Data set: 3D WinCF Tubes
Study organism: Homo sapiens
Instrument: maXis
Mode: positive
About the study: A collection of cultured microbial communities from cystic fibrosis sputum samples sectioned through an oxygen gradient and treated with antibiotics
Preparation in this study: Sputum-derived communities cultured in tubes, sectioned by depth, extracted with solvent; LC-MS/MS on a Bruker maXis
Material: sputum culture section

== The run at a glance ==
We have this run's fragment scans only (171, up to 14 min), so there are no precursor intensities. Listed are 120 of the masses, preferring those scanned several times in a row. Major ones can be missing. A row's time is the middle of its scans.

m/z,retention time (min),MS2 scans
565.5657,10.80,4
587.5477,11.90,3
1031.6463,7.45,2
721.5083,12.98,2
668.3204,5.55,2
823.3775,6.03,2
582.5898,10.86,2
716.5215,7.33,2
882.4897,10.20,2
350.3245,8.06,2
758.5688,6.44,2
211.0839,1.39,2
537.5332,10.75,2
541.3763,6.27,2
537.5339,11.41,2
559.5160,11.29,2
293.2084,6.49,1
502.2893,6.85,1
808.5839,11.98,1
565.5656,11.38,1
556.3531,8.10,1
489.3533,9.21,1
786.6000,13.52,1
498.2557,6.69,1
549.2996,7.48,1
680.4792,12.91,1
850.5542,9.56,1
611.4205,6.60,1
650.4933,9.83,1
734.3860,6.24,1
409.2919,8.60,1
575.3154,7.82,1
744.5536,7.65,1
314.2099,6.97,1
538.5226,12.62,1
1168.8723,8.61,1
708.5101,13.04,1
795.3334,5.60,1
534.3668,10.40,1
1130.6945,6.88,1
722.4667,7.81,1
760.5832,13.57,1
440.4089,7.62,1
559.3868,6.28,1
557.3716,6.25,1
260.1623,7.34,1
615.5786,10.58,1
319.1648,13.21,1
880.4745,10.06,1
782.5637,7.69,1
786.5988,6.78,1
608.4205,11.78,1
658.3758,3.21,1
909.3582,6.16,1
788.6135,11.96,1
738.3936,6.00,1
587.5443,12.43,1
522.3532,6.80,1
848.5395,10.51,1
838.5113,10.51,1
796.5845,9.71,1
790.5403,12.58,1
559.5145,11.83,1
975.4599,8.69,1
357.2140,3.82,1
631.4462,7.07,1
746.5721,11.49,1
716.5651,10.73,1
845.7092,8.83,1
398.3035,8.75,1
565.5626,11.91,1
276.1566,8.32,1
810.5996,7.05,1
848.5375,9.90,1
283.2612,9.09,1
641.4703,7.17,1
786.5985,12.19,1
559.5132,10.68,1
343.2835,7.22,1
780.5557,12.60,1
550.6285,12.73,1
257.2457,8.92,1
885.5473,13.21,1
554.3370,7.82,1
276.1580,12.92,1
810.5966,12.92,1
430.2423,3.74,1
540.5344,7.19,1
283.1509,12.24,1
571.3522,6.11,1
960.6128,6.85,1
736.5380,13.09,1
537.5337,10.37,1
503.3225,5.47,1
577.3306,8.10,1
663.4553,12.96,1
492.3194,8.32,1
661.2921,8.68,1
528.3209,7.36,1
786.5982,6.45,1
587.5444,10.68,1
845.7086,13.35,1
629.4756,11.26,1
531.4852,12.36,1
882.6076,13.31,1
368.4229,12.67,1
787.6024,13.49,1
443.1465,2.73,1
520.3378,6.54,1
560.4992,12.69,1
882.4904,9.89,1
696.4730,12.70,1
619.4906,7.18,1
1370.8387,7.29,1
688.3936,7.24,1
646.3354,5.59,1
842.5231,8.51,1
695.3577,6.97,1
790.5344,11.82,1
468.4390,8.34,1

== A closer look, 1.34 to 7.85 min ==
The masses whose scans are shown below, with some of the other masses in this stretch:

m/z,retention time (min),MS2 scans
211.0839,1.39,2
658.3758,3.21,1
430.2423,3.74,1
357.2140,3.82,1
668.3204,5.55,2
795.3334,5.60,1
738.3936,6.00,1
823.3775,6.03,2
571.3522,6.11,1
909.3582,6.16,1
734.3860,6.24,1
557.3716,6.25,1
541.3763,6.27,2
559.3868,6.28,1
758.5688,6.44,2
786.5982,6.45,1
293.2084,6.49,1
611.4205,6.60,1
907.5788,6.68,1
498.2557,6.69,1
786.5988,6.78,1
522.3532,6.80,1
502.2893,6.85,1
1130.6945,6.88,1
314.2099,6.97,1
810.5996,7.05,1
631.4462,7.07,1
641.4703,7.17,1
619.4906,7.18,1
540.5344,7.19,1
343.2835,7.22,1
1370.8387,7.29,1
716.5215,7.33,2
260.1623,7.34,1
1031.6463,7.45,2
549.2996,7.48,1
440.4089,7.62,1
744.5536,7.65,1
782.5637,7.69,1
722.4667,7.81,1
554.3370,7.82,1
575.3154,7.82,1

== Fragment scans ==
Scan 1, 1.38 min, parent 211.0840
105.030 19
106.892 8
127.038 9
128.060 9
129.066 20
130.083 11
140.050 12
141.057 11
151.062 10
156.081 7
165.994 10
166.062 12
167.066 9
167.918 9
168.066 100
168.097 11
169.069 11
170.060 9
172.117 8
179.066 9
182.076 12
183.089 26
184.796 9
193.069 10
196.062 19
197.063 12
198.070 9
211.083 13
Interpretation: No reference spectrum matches. No confident formula. Precursor loses CO to 183.089, CH3NO to 166.062. By mass alone: 156.081 C11H10N+.

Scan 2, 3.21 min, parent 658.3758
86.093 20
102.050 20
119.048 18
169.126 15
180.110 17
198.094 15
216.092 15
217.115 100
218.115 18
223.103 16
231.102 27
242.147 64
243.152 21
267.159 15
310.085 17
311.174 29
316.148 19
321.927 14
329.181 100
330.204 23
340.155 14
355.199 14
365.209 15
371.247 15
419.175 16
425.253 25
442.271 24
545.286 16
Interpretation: Formula C36H50F3N5OS ([M+H]+), rings plus double bonds: 13. No structure assigned.
Annotated peaks:
m/z 119.048 C8H7O+
m/z 169.126 C5H15F2N4+
m/z 218.115 C11H15F3N+
m/z 419.175 C23H26F3N2S+
m/z 545.286 C30H40F3N4S+

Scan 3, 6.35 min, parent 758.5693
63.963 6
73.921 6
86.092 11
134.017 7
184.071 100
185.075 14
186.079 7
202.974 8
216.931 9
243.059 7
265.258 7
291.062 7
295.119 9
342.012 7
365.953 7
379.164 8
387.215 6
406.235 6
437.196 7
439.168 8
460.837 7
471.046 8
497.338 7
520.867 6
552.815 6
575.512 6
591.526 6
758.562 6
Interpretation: phosphatidylcholine; PC 34:2; C42H80NO8P; [M+H]+.
Annotated peaks:
m/z 202.974 C6H4O6P+
m/z 379.164 C20H28O5P+
m/z 497.338 C28H50O5P+
m/z 758.562 C42H81NO8P+ precursor

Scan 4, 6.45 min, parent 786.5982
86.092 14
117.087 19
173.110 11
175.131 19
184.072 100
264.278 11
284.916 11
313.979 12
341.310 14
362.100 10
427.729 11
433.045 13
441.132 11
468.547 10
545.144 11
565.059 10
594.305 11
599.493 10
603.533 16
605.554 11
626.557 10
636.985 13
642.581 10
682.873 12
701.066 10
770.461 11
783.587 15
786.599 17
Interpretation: phosphatidylcholine; PC 36:2; C44H84NO8P; [M+H]+.
Annotated peaks:
m/z 175.131 C9H19O3+
m/z 603.533 C39H71O4+
m/z 626.557 C38H77NO3P+
m/z 642.581 C42H76NO3+
m/z 786.599 C44H85NO8P+ precursor

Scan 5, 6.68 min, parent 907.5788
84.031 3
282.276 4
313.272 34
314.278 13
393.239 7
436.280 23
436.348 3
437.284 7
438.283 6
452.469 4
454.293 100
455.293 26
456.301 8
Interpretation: The ion is C42H89N2O14P2+. Class: Glycerophospholipids.
Annotated peaks:
m/z 313.272 C19H37O3+
m/z 438.283 C24H40NO6+

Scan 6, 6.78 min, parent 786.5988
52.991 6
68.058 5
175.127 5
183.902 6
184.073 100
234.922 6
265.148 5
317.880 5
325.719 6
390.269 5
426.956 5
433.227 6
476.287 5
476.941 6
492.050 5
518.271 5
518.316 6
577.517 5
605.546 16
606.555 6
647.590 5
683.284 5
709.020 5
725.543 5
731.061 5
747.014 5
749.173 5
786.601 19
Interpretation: Level 3: PC 36:2 | C44H84NO8P | [M+H]+.
Annotated peaks:
m/z 577.517 C37H69O4+
m/z 605.546 C39H73O4+
m/z 725.543 C42H78O7P+
m/z 786.601 C44H85NO8P+ precursor

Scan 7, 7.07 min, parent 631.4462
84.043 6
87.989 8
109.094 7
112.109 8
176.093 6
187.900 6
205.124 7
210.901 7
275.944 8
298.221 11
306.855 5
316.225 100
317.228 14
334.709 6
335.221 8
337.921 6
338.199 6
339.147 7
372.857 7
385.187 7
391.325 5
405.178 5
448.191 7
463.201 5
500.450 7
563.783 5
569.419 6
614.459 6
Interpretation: Tentative composition C40H59N2O4+.
Annotated peaks:
m/z 84.043 C4H6NO+
m/z 316.225 C20H30NO2+
m/z 335.221 C20H31O4+
m/z 339.147 C23H19N2O+
m/z 405.178 C24H25N2O4+

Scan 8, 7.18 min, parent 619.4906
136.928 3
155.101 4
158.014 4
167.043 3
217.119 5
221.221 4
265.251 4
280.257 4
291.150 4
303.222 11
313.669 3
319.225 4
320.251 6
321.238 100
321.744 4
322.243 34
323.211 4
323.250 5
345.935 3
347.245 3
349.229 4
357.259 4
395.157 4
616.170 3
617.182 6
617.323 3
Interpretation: The ion is C36H68NaO6+. A better scan would help confirm this.
Annotated peaks:
m/z 217.119 C12H18NaO2+
m/z 321.238 C18H34NaO3+

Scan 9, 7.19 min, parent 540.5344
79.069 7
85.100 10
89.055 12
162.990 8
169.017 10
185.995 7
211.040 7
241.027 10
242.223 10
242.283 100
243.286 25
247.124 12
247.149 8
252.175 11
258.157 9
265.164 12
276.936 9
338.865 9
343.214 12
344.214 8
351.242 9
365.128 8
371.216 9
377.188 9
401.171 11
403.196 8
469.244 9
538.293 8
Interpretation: Tentative composition C34H70NO3+.
Annotated peaks:
m/z 85.100 C6H13+
m/z 242.283 C16H36N+

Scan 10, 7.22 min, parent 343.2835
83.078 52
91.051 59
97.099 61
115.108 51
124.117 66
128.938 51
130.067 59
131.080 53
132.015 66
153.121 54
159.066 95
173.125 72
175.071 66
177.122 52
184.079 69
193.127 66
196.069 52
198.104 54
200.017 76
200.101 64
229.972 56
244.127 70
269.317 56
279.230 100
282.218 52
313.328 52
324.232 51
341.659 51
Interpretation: Tentative composition C20H39O4+. Much of the strong signal is not assigned to this ion.

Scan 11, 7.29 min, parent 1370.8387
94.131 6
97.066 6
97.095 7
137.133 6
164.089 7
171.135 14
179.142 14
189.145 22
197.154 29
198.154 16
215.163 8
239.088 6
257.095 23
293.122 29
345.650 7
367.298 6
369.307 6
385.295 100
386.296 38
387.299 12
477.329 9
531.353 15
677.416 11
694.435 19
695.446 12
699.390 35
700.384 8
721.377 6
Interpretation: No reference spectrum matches. No confident formula. By mass alone: 137.133 C10H17+, 97.066 C6H9O+.

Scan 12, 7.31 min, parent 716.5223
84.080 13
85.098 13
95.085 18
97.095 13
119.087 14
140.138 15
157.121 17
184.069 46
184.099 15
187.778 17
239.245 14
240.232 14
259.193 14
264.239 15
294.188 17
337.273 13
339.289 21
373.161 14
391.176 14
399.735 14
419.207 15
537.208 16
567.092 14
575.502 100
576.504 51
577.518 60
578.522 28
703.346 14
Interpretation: The ion is C39H75NO8P+. Class: Glycerophospholipids.
Annotated peaks:
m/z 84.080 C5H10N+
m/z 95.085 C7H11+
m/z 157.121 C9H17O2+
m/z 240.232 C15H30NO+
m/z 337.273 C21H37O3+
m/z 339.289 C21H39O3+
m/z 575.502 C37H67O4+
m/z 577.518 C37H69O4+

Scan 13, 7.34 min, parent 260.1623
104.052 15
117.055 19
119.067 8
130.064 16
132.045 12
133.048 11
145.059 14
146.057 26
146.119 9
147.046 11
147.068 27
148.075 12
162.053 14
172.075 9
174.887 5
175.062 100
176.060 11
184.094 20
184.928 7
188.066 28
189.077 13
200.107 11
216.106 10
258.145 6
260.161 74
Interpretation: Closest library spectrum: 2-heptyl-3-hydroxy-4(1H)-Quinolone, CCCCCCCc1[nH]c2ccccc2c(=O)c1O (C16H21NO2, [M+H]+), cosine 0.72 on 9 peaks; too weak to name it. Ranked ion formulas (unconfirmed): C16H22NO2+ 0.21.

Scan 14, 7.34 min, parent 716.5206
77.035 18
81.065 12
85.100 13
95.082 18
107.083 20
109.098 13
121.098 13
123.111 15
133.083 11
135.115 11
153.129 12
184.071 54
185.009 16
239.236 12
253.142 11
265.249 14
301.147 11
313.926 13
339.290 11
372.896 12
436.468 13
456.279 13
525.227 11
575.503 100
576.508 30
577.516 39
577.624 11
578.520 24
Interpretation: The ion is C39H75NO8P+.
Annotated peaks:
m/z 85.100 C6H13+
m/z 239.236 C16H31O+
m/z 253.142 C14H21O4+
m/z 265.249 C18H33O+
m/z 339.290 C21H39O3+
m/z 575.503 C37H67O4+
m/z 577.516 C37H69O4+

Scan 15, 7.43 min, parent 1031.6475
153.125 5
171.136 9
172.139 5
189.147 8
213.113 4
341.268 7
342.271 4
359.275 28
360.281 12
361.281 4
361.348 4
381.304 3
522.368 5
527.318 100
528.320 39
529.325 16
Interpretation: Tentative composition C52H96NaO18+. Much of the strong signal is not assigned to this ion.

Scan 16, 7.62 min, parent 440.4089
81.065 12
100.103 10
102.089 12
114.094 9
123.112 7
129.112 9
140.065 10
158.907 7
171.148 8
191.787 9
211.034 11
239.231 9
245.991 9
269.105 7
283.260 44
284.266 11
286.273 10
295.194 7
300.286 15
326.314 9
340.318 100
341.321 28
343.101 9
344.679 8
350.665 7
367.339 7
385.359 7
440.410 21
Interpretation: Tentative composition C27H54NO3+.
Annotated peaks:
m/z 283.260 C18H35O2+
m/z 286.273 C17H36NO2+
m/z 300.286 C18H38NO2+
m/z 340.318 C21H42NO2+
m/z 440.410 C27H54NO3+ precursor

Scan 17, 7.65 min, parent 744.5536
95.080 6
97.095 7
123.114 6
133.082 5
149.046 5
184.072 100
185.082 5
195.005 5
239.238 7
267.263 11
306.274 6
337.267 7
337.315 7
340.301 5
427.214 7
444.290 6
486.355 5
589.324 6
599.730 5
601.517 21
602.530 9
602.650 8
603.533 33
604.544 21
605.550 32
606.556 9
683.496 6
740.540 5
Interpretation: Tentative composition C41H79NO8P+.
Annotated peaks:
m/z 195.005 C5H8O6P+
m/z 239.238 C16H31O+
m/z 340.301 C24H38N+
m/z 486.355 C23H53NO7P+
m/z 601.517 C39H69O4+
m/z 603.533 C39H71O4+
m/z 604.544 C35H75NO4P+
m/z 605.550 C39H73O4+
m/z 683.496 C39H72O7P+

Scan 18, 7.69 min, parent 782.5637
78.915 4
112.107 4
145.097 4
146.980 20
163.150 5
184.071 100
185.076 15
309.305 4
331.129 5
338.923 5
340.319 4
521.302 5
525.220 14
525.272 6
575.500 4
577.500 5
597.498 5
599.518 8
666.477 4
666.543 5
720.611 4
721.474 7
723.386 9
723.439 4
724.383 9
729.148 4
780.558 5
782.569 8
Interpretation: Tentative composition C42H82NNaO8P+. Class: Glycerophospholipids.
Annotated peaks:
m/z 340.319 C21H42NO2+
m/z 666.477 C36H70NNaO6P+
m/z 782.569 C42H82NNaO8P+ precursor

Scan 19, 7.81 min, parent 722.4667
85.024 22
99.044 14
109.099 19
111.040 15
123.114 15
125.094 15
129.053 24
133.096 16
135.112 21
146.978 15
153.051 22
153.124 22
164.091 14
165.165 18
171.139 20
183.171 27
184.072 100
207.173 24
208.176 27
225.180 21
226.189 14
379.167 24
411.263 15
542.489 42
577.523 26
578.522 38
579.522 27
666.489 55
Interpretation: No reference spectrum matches. No confident formula. By mass alone: 171.139 C10H19O2+, 133.096 C5H13N2O2+.

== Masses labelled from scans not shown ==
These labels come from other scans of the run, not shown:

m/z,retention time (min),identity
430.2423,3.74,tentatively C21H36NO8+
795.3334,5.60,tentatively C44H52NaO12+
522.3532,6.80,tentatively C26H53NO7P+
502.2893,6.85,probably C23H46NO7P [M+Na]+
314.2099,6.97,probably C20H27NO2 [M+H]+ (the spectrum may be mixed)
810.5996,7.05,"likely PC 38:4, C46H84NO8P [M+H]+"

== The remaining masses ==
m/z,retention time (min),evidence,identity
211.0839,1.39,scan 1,not assigned
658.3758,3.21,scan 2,probably C36H50F3N5OS [M+H]+
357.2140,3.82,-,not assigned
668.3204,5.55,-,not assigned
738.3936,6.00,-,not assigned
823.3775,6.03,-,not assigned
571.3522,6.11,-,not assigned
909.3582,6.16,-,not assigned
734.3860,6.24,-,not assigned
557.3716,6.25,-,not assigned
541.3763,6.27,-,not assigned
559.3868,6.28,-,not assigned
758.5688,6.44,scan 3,"PC 34:2, C42H80NO8P [M+H]+"
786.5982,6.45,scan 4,"PC 36:2, C44H84NO8P [M+H]+"
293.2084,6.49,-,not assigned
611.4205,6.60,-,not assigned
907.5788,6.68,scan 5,C42H89N2O14P2+
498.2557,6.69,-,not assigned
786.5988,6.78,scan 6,"PC 36:2, C44H84NO8P [M+H]+"
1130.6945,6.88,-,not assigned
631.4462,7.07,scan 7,tentatively C40H59N2O4+
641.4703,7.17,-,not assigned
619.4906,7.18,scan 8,probably C36H68NaO6+
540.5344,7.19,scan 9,tentatively C34H70NO3+
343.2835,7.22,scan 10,tentatively C20H39O4+ (the spectrum may be mixed)
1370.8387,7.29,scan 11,not assigned
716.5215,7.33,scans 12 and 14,C39H75NO8P+
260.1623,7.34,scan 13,not assigned
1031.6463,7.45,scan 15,tentatively C52H96NaO18+ (the spectrum may be mixed)
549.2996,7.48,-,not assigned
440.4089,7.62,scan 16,tentatively C27H54NO3+
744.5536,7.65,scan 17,tentatively C41H79NO8P+
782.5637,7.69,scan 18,tentatively C42H82NNaO8P+
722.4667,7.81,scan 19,not assigned
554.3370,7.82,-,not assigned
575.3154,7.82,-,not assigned